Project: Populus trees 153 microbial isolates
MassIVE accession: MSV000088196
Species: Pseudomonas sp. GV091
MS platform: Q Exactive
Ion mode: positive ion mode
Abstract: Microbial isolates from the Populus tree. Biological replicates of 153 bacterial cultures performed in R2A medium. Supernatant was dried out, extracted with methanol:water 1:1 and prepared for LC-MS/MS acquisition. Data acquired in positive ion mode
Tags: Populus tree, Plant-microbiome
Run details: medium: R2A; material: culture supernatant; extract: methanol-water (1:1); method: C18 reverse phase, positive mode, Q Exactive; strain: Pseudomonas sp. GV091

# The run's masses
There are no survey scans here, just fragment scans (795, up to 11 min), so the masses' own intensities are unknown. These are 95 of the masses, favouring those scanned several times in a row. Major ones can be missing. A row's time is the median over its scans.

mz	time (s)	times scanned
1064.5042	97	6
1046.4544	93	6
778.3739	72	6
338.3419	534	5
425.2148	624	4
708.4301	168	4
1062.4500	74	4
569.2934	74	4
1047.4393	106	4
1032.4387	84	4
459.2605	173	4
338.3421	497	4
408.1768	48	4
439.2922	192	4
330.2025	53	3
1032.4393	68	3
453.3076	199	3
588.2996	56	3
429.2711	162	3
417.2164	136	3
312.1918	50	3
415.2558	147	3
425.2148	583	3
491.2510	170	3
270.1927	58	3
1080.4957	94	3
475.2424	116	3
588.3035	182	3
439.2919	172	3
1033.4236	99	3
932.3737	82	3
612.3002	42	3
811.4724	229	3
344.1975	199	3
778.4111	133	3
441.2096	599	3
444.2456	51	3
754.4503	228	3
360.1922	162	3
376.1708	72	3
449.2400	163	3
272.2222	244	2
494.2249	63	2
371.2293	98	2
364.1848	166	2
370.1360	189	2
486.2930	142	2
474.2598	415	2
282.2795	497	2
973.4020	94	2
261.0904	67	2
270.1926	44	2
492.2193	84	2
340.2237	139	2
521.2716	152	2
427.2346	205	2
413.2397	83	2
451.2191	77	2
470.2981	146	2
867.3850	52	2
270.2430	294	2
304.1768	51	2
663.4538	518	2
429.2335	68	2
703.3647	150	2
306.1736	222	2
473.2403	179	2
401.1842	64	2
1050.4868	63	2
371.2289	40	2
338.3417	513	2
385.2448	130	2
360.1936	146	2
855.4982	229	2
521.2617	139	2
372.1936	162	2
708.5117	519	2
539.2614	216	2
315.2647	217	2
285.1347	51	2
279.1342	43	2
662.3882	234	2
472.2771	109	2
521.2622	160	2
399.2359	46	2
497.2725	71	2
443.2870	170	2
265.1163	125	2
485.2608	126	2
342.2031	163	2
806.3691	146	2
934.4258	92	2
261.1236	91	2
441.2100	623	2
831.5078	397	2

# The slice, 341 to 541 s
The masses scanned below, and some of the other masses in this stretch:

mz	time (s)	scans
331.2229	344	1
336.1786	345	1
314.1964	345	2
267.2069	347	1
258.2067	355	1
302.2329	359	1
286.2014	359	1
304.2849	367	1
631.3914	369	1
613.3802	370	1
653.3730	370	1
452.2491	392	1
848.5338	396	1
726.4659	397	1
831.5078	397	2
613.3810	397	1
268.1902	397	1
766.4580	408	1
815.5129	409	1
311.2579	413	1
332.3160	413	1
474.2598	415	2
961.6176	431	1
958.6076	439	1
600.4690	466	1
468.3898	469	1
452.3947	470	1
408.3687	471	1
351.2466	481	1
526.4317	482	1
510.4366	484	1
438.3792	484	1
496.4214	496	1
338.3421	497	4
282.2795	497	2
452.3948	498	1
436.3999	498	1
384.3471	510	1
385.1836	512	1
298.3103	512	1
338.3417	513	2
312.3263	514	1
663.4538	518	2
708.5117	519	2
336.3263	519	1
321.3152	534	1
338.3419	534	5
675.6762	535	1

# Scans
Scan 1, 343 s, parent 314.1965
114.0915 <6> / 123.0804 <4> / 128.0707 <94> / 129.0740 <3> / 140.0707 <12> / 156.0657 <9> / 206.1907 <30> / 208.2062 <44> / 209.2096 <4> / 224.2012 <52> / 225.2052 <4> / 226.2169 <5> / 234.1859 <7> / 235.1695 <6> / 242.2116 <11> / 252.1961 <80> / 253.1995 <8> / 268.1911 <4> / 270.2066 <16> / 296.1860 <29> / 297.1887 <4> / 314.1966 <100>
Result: The ion is C16H28NO5+.
Fragment ions:
114.0915 C6H12NO+
123.0804 C8H11O+ loss of C8H17NO4
128.0707 C6H10NO2+ loss of C10H18O3
140.0707 C7H10NO2+ loss of C9H18O3
156.0657 C7H10NO3+ loss of C9H18O2
206.1907 C14H24N+ loss of C2H4O5
208.2062 C14H26N+ loss of C2H2O5
224.2012 C14H26NO+ loss of C2H2O4
226.2169 C14H28NO+ loss of C2O4
234.1859 C15H24NO+ loss of CH4O4
235.1695 C15H23O2+ loss of CH5NO3
242.2116 C14H28NO2+ loss of C2O3
252.1961 C15H26NO2+ loss of CH2O3
270.2066 C15H28NO3+ loss of CO2
296.1860 C16H26NO4+ loss of H2O
314.1966 precursor

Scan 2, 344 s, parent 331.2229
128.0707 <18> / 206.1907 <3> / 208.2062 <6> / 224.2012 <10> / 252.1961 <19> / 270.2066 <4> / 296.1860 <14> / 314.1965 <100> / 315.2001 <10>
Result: Ion C16H31N2O5+, likely [M+NH4]+ of C16H27NO5; structure open.
Fragment ions:
128.0707 C6H10NO2+
208.2062 C14H26N+ loss of C2H5NO5
224.2012 C14H26NO+ loss of C2H5NO4
252.1961 C15H26NO2+ loss of CH5NO3
270.2066 C15H28NO3+ loss of CH3NO2
296.1860 C16H26NO4+ loss of H2O + NH3
314.1965 C16H28NO5+ loss of NH3

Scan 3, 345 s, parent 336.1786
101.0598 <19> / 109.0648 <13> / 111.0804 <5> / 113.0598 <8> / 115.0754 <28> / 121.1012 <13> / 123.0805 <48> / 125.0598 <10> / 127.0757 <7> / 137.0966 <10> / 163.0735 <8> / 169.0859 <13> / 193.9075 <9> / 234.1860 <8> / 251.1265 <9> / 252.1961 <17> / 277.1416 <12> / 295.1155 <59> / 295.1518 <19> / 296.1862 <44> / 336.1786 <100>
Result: Comes out with scan 2, and together they fit one molecule, C16H27NO5, as [M+NH4]+ there and [M+Na]+ here. So this ion is probably C16H27NNaO5+.
Fragment ions:
101.0598 C5H9O2+
109.0648 C7H9O+
111.0804 C7H11O+
113.0598 C6H9O2+
115.0754 C6H11O2+
121.1012 C9H13+
123.0805 C8H11O+
125.0598 C7H9O2+
127.0757 C7H11O2+
137.0966 C9H13O+ loss of C7H14NNaO4
163.0735 C8H12NaO2+ loss of C8H15NO3
169.0859 C9H13O3+ loss of C7H14NNaO2
234.1860 C15H24NO+ loss of CH3NaO4
251.1265 C12H20NaO4+ loss of C4H7NO
252.1961 C15H26NO2+ loss of CHNaO3
277.1416 C14H22NaO4+ loss of C2H5NO
295.1518 C14H24NaO5+ loss of C2H3N
296.1862 C16H26NO4+ loss of HNaO
336.1786 precursor

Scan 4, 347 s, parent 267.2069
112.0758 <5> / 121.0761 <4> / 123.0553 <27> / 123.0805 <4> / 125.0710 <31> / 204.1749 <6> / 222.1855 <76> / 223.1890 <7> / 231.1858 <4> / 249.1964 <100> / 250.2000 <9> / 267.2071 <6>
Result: Ion C15H27N2O2+, likely [M+H]+ of C15H26N2O2; structure open.
Fragment ions:
112.0758 C6H10NO+ loss of C9H17NO
121.0761 C7H9N2+ loss of C8H18O2
123.0553 C6H7N2O+ loss of C9H20O
123.0805 C8H11O+ loss of C7H16N2O
125.0710 C6H9N2O+ loss of C9H18O
204.1749 C14H22N+ loss of CH5NO2
222.1855 C14H24NO+ loss of CH3NO
231.1858 C15H23N2+ loss of 2 H2O
249.1964 C15H25N2O+ loss of H2O
267.2071 precursor

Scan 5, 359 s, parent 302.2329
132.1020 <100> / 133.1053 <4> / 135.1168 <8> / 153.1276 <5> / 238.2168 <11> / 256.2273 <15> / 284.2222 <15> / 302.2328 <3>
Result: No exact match. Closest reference: 3-hydroxydecanoyl alanine, CCCCCCCC(O)CC(=O)NC(C)C(=O)O ([M+H]+ 260.1856), shifted by +42.0470 (+C3H6). Formula C16H31NO4, [M+H]+. Treat the relationship as a lead only.
Fragment ions:
132.1020 C6H14NO2+ loss of C10H18O2
135.1168 C10H15+
153.1276 C10H17O+ loss of C6H15NO3
238.2168 C15H28NO+ loss of CH2O2 + H2O
256.2273 C15H30NO2+ loss of CH2O2
284.2222 C16H30NO3+ loss of H2O
302.2328 precursor

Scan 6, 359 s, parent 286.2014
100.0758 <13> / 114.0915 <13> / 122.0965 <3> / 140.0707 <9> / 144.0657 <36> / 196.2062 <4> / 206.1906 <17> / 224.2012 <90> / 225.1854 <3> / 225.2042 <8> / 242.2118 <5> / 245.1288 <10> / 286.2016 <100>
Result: The ion is C15H28NO4+.
Fragment ions:
100.0758 C5H10NO+ loss of C10H18O3
114.0915 C6H12NO+ loss of C9H16O3
140.0707 C7H10NO2+ loss of C8H18O2
144.0657 C6H10NO3+ loss of C9H18O
196.2062 C13H26N+ loss of C2H2O4
206.1906 C14H24N+ loss of CH4O4
224.2012 C14H26NO+ loss of CH2O3
242.2118 C14H28NO2+ loss of CO2
286.2016 precursor

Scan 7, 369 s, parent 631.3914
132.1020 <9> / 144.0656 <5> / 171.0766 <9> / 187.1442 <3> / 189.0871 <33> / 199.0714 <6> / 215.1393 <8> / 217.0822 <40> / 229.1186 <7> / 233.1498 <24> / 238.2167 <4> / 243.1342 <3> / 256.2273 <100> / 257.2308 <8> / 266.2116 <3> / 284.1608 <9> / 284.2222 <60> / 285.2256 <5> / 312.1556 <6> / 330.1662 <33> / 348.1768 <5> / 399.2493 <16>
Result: Ion C30H55N4O10+, likely [M+H]+ of C30H54N4O10; structure open.
Fragment ions:
132.1020 C6H14NO2+
144.0656 C6H10NO3+
171.0766 C7H11N2O3+
189.0871 C7H13N2O4+
199.0714 C8H11N2O4+
215.1393 C10H19N2O3+
217.0822 C8H13N2O5+
229.1186 C10H17N2O4+
233.1498 C10H21N2O4+
238.2167 C15H28NO+
256.2273 C15H30NO2+
284.1608 C13H22N3O4+
284.2222 C16H30NO3+
312.1556 C14H22N3O5+
330.1662 C14H24N3O6+
348.1768 C14H26N3O7+
399.2493 C20H35N2O6+

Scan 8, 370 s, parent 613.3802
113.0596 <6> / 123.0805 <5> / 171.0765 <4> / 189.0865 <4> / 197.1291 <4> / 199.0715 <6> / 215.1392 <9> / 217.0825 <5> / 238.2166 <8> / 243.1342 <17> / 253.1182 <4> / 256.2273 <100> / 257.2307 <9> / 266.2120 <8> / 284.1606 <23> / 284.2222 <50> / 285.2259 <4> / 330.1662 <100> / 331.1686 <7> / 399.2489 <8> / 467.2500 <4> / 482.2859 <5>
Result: Elutes with scan 7, and together they fit one molecule, C30H54N4O10, as [M+H]+ there and [M+H-H2O]+ here. So this ion is probably C30H53N4O9+.
Fragment ions:
113.0596 C6H9O2+
123.0805 C8H11O+
189.0865 C7H13N2O4+
197.1291 C10H17N2O2+
199.0715 C8H11N2O4+
215.1392 C10H19N2O3+
217.0825 C8H13N2O5+
238.2166 C15H28NO+
243.1342 C11H19N2O4+
256.2273 C15H30NO2+
266.2120 C16H28NO2+
284.1606 C13H22N3O4+
284.2222 C16H30NO3+
330.1662 C14H24N3O6+
399.2489 C20H35N2O6+
482.2859 C24H40N3O7+ loss of C6H13NO2

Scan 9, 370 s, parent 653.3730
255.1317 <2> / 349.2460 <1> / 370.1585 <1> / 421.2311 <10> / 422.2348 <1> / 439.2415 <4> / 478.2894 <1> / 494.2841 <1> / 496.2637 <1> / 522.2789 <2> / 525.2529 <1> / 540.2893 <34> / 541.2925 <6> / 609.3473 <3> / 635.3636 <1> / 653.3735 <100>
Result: Elutes with scan 7, and together they fit one molecule, C30H54N4O10, as [M+H]+ there and [M+Na]+ here. So this ion is probably C30H54N4NaO10+.
Fragment ions:
255.1317 C10H20N2NaO4+
522.2789 C24H41N3NaO8+ loss of C6H13NO2
540.2893 C24H43N3NaO9+ loss of C6H11NO
609.3473 C28H50N4NaO9+ loss of C2H4O
635.3636 C30H52N4NaO9+ loss of H2O
653.3735 precursor

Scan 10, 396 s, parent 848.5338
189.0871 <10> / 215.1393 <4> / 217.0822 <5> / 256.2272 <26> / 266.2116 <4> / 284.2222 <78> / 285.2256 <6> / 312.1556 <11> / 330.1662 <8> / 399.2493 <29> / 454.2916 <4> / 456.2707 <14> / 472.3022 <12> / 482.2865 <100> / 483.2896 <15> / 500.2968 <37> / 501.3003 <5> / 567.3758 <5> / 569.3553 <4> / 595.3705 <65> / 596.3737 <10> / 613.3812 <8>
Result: Ion formula probably C39H74N7O13+.
Fragment ions:
189.0871 C7H13N2O4+
217.0822 C8H13N2O5+
256.2272 C15H30NO2+
284.2222 C16H30NO3+
312.1556 C14H22N3O5+
330.1662 C14H24N3O6+
472.3022 C23H42N3O7+
482.2865 C24H40N3O7+
500.2968 C24H42N3O8+

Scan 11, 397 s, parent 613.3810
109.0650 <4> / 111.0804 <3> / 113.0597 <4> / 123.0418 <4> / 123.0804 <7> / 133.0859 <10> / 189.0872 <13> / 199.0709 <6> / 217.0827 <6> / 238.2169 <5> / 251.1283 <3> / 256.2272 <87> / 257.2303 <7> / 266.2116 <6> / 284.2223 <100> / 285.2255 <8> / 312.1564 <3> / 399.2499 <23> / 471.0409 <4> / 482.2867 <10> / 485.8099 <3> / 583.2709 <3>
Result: Fragments with one fitting formula: 133.0859 C6H13O3+, 123.0804 C8H11O+. Candidate ion formulas, none certain: C30H53N4O9+, score 0.27.

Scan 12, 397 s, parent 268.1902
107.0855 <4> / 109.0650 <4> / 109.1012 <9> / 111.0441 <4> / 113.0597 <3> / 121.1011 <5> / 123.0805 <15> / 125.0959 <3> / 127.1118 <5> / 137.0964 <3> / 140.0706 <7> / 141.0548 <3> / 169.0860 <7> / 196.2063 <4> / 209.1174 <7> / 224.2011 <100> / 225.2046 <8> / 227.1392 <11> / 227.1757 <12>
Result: Ion formula probably C15H26NO3+.
Fragment ions:
109.1012 C8H13+ loss of C7H13NO3
111.0441 C6H7O2+ loss of C9H19NO
121.1011 C9H13+ loss of C6H13NO3
123.0805 C8H11O+ loss of C7H15NO2
127.1118 C8H15O+ loss of C7H11NO2
140.0706 C7H10NO2+ loss of C8H16O
169.0860 C9H13O3+ loss of C6H13N
209.1174 C12H17O3+ loss of C3H9N
224.2011 C14H26NO+ loss of CO2

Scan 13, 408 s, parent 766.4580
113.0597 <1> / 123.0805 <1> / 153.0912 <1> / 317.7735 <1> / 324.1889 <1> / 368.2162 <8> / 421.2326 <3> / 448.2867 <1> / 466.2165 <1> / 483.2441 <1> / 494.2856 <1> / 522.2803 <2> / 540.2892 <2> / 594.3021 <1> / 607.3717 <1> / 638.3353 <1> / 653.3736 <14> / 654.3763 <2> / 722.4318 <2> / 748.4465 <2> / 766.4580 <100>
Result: Ion C36H65N5NaO11+, likely [M+Na]+ of C36H65N5O11; structure open. Another ion of the same compound would help confirm this.
Fragment ions:
113.0597 C6H9O2+
123.0805 C8H11O+
153.0912 C9H13O2+
368.2162 C16H31N3NaO5+
638.3353 C28H49N5NaO10+ loss of C8H16O
653.3736 C30H54N4NaO10+ loss of C6H11NO
748.4465 C36H63N5NaO10+ loss of H2O
766.4580 precursor

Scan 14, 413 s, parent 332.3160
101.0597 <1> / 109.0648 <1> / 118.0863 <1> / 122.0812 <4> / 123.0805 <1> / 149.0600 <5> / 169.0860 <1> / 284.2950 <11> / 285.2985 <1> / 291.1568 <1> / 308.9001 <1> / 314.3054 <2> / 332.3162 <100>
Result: Ion formula probably C19H42NO3+.
Fragment ions:
101.0597 C5H9O2+
109.0648 C7H9O+
118.0863 C5H12NO2+
122.0812 C4H12NO3+
123.0805 C8H11O+
284.2950 C18H38NO+ loss of CH4O2
314.3054 C19H40NO2+ loss of H2O
332.3162 precursor

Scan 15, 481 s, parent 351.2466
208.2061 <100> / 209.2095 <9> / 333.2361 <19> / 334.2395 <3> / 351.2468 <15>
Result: Neutral losses: H2O to 333.2361. Candidate ion formulas, none certain: C20H35N2OS+, score 0.86. Top candidate: [M+H]+ of C20H34N2OS. If C20H35N2OS+: peaks explained: 333.2361 C20H33N2S+, 208.2061 C14H26N+.

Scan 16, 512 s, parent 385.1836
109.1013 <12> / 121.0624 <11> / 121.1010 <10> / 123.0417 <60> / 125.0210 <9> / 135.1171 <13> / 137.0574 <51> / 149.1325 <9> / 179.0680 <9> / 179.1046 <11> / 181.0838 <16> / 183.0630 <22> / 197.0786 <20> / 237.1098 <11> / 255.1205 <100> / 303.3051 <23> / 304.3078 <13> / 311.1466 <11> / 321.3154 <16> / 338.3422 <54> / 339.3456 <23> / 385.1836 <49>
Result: Ion C17H30NaO8+, likely [M+Na]+ of C17H30O8; structure open.
Fragment ions:
109.1013 C8H13+
121.0624 C6H10NaO+
121.1010 C9H13+
123.0417 C5H8NaO2+
125.0210 C4H6NaO3+
135.1171 C10H15+
137.0574 C6H10NaO2+
149.1325 C11H17+
179.0680 C8H12NaO3+
179.1046 C9H16NaO2+
181.0838 C8H14NaO3+
183.0630 C7H12NaO4+
197.0786 C8H14NaO4+ loss of C9H16O4
237.1098 C11H18NaO4+ loss of C6H12O4
255.1205 C11H20NaO5+ loss of C6H10O3
311.1466 C14H24NaO6+ loss of C3H6O2
385.1836 precursor

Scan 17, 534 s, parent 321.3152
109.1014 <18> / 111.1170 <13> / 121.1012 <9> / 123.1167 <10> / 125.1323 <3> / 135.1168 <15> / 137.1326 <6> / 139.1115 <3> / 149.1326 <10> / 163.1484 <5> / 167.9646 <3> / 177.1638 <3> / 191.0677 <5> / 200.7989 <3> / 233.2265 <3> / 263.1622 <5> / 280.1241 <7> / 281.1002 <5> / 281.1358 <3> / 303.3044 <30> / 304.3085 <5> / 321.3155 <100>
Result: The ion is C22H41O+. Possibly formed in the source.
Fragment ions:
109.1014 C8H13+
111.1170 C8H15+
121.1012 C9H13+
123.1167 C9H15+ loss of C13H26O
125.1323 C9H17+ loss of C13H24O
135.1168 C10H15+ loss of C12H26O
137.1326 C10H17+ loss of C12H24O
139.1115 C9H15O+ loss of C13H26
149.1326 C11H17+ loss of C11H24O
163.1484 C12H19+ loss of C10H22O
177.1638 C13H21+ loss of C9H20O
233.2265 C17H29+ loss of C5H12O
303.3044 C22H39+ loss of H2O
321.3155 precursor

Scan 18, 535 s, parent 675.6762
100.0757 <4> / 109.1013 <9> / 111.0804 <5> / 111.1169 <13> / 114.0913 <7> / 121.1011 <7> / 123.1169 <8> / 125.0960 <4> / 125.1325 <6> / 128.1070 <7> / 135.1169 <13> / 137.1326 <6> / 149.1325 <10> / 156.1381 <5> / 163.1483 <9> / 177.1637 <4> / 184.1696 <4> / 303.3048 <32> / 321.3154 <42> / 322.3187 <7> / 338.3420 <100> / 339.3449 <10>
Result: The ion is C44H87N2O2+.
Fragment ions:
109.1013 C8H13+
111.0804 C7H11O+
111.1169 C8H15+
114.0913 C6H12NO+
121.1011 C9H13+
123.1169 C9H15+
125.1325 C9H17+
128.1070 C7H14NO+
135.1169 C10H15+
137.1326 C10H17+
149.1325 C11H17+
156.1381 C9H18NO+
163.1483 C12H19+
184.1696 C11H22NO+
303.3048 C22H39+
321.3154 C22H41O+
338.3420 C22H44NO+

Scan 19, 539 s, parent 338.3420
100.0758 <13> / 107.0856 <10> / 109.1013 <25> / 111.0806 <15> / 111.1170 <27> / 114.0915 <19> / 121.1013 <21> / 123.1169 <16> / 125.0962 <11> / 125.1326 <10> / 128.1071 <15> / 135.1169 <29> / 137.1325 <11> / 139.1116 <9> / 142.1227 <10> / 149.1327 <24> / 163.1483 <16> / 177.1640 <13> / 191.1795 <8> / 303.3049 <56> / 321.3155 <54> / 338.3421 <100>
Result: Lipid FA 22:1 amide (C22H43NO, [M+H]+), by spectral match.
Fragment ions:
109.1013 C8H13+
111.1170 C8H15+
114.0915 C6H12NO+
121.1013 C9H13+
123.1169 C9H15+
125.1326 C9H17+
128.1071 C7H14NO+
135.1169 C10H15+
137.1325 C10H17+
139.1116 C9H15O+ loss of C13H29N
142.1227 C8H16NO+ loss of C14H28
149.1327 C11H17+
163.1483 C12H19+
177.1640 C13H21+
303.3049 C22H39+ loss of H2O + NH3
321.3155 C22H41O+ loss of NH3
338.3421 precursor

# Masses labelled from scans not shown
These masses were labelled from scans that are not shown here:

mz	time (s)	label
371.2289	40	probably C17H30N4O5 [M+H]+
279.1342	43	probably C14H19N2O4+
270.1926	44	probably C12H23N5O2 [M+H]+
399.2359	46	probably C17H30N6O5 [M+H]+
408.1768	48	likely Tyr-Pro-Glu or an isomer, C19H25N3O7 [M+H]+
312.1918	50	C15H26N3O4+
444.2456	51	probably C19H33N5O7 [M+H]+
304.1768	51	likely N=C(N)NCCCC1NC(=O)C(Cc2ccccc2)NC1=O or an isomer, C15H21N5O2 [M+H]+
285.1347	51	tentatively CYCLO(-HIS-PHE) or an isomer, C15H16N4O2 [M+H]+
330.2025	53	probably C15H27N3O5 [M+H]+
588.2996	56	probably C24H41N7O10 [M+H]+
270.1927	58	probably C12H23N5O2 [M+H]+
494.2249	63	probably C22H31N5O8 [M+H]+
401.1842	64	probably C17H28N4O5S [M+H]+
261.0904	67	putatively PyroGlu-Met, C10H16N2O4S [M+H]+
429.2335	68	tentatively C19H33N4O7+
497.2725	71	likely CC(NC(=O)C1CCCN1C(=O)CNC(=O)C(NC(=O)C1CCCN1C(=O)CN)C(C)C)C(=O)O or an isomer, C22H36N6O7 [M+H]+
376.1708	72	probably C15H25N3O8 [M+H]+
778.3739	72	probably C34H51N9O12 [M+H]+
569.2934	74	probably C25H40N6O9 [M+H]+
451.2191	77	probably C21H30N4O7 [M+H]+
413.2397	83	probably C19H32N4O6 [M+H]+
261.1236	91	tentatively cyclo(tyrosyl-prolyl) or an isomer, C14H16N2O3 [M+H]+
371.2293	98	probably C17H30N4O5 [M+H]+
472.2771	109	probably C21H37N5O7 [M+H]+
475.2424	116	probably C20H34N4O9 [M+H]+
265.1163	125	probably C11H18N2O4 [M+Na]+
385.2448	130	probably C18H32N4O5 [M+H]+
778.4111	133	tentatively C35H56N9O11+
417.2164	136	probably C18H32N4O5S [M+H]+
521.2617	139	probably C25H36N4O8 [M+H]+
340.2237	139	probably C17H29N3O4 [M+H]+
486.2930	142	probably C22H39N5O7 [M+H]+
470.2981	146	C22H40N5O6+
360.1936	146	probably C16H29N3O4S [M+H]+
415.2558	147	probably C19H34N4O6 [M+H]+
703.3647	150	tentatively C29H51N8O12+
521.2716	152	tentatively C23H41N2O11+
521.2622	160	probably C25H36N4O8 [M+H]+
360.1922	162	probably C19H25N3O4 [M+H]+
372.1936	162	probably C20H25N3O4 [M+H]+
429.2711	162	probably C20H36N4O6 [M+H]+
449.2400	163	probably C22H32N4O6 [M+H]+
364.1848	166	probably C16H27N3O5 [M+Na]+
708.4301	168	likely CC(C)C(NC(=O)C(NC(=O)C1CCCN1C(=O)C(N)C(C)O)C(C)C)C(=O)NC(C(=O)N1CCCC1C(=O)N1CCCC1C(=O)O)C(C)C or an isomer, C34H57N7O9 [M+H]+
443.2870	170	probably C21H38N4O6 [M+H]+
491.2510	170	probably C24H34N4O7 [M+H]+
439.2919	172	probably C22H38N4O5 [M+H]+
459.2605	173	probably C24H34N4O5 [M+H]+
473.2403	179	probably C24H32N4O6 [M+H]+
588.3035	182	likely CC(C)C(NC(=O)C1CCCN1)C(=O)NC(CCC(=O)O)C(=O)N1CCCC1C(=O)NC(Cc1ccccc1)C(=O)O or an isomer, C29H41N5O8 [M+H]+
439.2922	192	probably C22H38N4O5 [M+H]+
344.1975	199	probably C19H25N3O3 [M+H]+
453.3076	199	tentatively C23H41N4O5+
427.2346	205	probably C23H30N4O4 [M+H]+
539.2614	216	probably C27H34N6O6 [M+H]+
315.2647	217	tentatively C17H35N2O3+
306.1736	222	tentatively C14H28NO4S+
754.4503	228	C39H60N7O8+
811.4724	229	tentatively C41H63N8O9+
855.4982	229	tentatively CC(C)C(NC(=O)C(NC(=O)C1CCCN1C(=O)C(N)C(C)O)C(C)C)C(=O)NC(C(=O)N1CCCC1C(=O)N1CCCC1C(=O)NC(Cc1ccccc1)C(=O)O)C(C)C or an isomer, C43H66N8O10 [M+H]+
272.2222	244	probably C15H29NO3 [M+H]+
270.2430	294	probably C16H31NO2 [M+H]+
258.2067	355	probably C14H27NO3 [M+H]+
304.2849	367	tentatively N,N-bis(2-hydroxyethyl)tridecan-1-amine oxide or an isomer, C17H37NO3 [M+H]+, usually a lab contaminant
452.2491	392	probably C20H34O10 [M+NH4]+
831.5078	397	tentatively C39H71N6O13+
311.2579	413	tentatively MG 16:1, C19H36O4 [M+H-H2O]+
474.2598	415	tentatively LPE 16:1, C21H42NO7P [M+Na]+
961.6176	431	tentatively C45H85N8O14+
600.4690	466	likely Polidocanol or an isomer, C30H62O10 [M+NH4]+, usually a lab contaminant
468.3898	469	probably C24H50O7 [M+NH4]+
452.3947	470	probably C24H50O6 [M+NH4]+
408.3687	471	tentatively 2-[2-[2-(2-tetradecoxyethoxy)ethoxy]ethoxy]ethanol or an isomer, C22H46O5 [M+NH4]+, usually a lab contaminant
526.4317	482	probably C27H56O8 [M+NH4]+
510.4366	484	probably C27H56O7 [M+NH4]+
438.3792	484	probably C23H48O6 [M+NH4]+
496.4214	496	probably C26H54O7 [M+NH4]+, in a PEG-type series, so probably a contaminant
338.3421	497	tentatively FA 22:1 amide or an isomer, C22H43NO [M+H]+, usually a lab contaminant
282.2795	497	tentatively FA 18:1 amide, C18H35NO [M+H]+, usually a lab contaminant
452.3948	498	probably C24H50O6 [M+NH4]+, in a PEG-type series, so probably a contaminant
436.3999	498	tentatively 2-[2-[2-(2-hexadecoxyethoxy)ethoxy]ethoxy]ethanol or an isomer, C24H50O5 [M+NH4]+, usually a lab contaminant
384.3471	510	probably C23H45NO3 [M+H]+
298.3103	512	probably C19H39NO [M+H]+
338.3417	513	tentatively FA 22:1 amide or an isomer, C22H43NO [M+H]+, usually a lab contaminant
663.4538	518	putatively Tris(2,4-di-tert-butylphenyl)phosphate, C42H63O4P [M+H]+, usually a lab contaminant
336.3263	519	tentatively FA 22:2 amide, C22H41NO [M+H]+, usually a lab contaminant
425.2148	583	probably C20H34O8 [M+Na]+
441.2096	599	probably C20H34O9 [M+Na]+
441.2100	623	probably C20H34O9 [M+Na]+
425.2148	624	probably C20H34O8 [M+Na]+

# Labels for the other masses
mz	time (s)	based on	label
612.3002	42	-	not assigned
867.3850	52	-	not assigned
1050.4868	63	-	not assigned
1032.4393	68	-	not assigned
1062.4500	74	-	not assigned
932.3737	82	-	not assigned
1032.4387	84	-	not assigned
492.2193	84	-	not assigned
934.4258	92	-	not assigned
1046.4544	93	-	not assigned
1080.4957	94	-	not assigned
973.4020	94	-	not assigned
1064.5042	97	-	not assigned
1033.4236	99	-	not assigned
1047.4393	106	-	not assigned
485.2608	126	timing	probably [2M+H]+ of the molecule that gives 265.1163 (C11H18N2O4)
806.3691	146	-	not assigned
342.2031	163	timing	probably [M+H]+ of the molecule that gives 364.1848 (C16H27N3O5)
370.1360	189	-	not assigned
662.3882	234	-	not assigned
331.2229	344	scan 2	probably C16H27NO5 [M+NH4]+
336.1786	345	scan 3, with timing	probably [M+Na]+ of the molecule that gives 331.2229 (C16H27NO5)
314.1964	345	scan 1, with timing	probably [M+H]+ of the molecule that gives 331.2229 (C16H27NO5)
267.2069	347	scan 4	probably C15H26N2O2 [M+H]+
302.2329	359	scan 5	probably C16H31NO4 [M+H]+
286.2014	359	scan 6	C15H28NO4+
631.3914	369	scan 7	probably C30H54N4O10 [M+H]+
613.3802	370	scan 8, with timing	probably [M+H-H2O]+ of the molecule that gives 631.3914 (C30H54N4O10)
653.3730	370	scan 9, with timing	probably [M+Na]+ of the molecule that gives 631.3914 (C30H54N4O10)
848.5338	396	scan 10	tentatively C39H74N7O13+
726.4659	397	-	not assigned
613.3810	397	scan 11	not assigned
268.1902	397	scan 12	tentatively C15H26NO3+
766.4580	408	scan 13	probably C36H65N5O11 [M+Na]+
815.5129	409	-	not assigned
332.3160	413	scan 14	tentatively C19H42NO3+
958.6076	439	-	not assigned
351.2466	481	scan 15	not assigned
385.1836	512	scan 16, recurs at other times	probably C17H30O8 [M+Na]+ (perhaps background, or a peak's tail)
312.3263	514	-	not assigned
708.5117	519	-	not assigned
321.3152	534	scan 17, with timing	probably [M+H-NH3]+ of the molecule that gives 338.3419 (putatively FA 22:1 amide), usually a lab contaminant
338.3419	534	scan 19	putatively FA 22:1 amide, C22H43NO [M+H]+, usually a lab contaminant
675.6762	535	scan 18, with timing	probably [2M+H]+ of the molecule that gives 338.3419 (putatively FA 22:1 amide), usually a lab contaminant

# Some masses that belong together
- At 125 s, 2 masses probably come from one molecule, C11H18N2O4: 265.1163 [M+Na]+ and 485.2608 [2M+H]+.
- At 166 s, 2 masses probably come from one molecule, C16H27N3O5: 364.1848 [M+Na]+ and 342.2031 [M+H]+.
- At 344 s, 3 masses probably come from one molecule, C16H27NO5: 331.2229 [M+NH4]+, 314.1964 [M+H]+ and 336.1786 [M+Na]+.
- At 369 s, 3 masses probably come from one molecule, C30H54N4O10: 631.3914 [M+H]+, 653.3730 [M+Na]+ and 613.3802 [M+H-H2O]+.
- At 534 s, 3 masses probably come from one molecule, putatively FA 22:1 amide (C22H43NO), usually a lab contaminant: 338.3419 [M+H]+, 675.6762 [2M+H]+ and 321.3152 [M+H-NH3]+.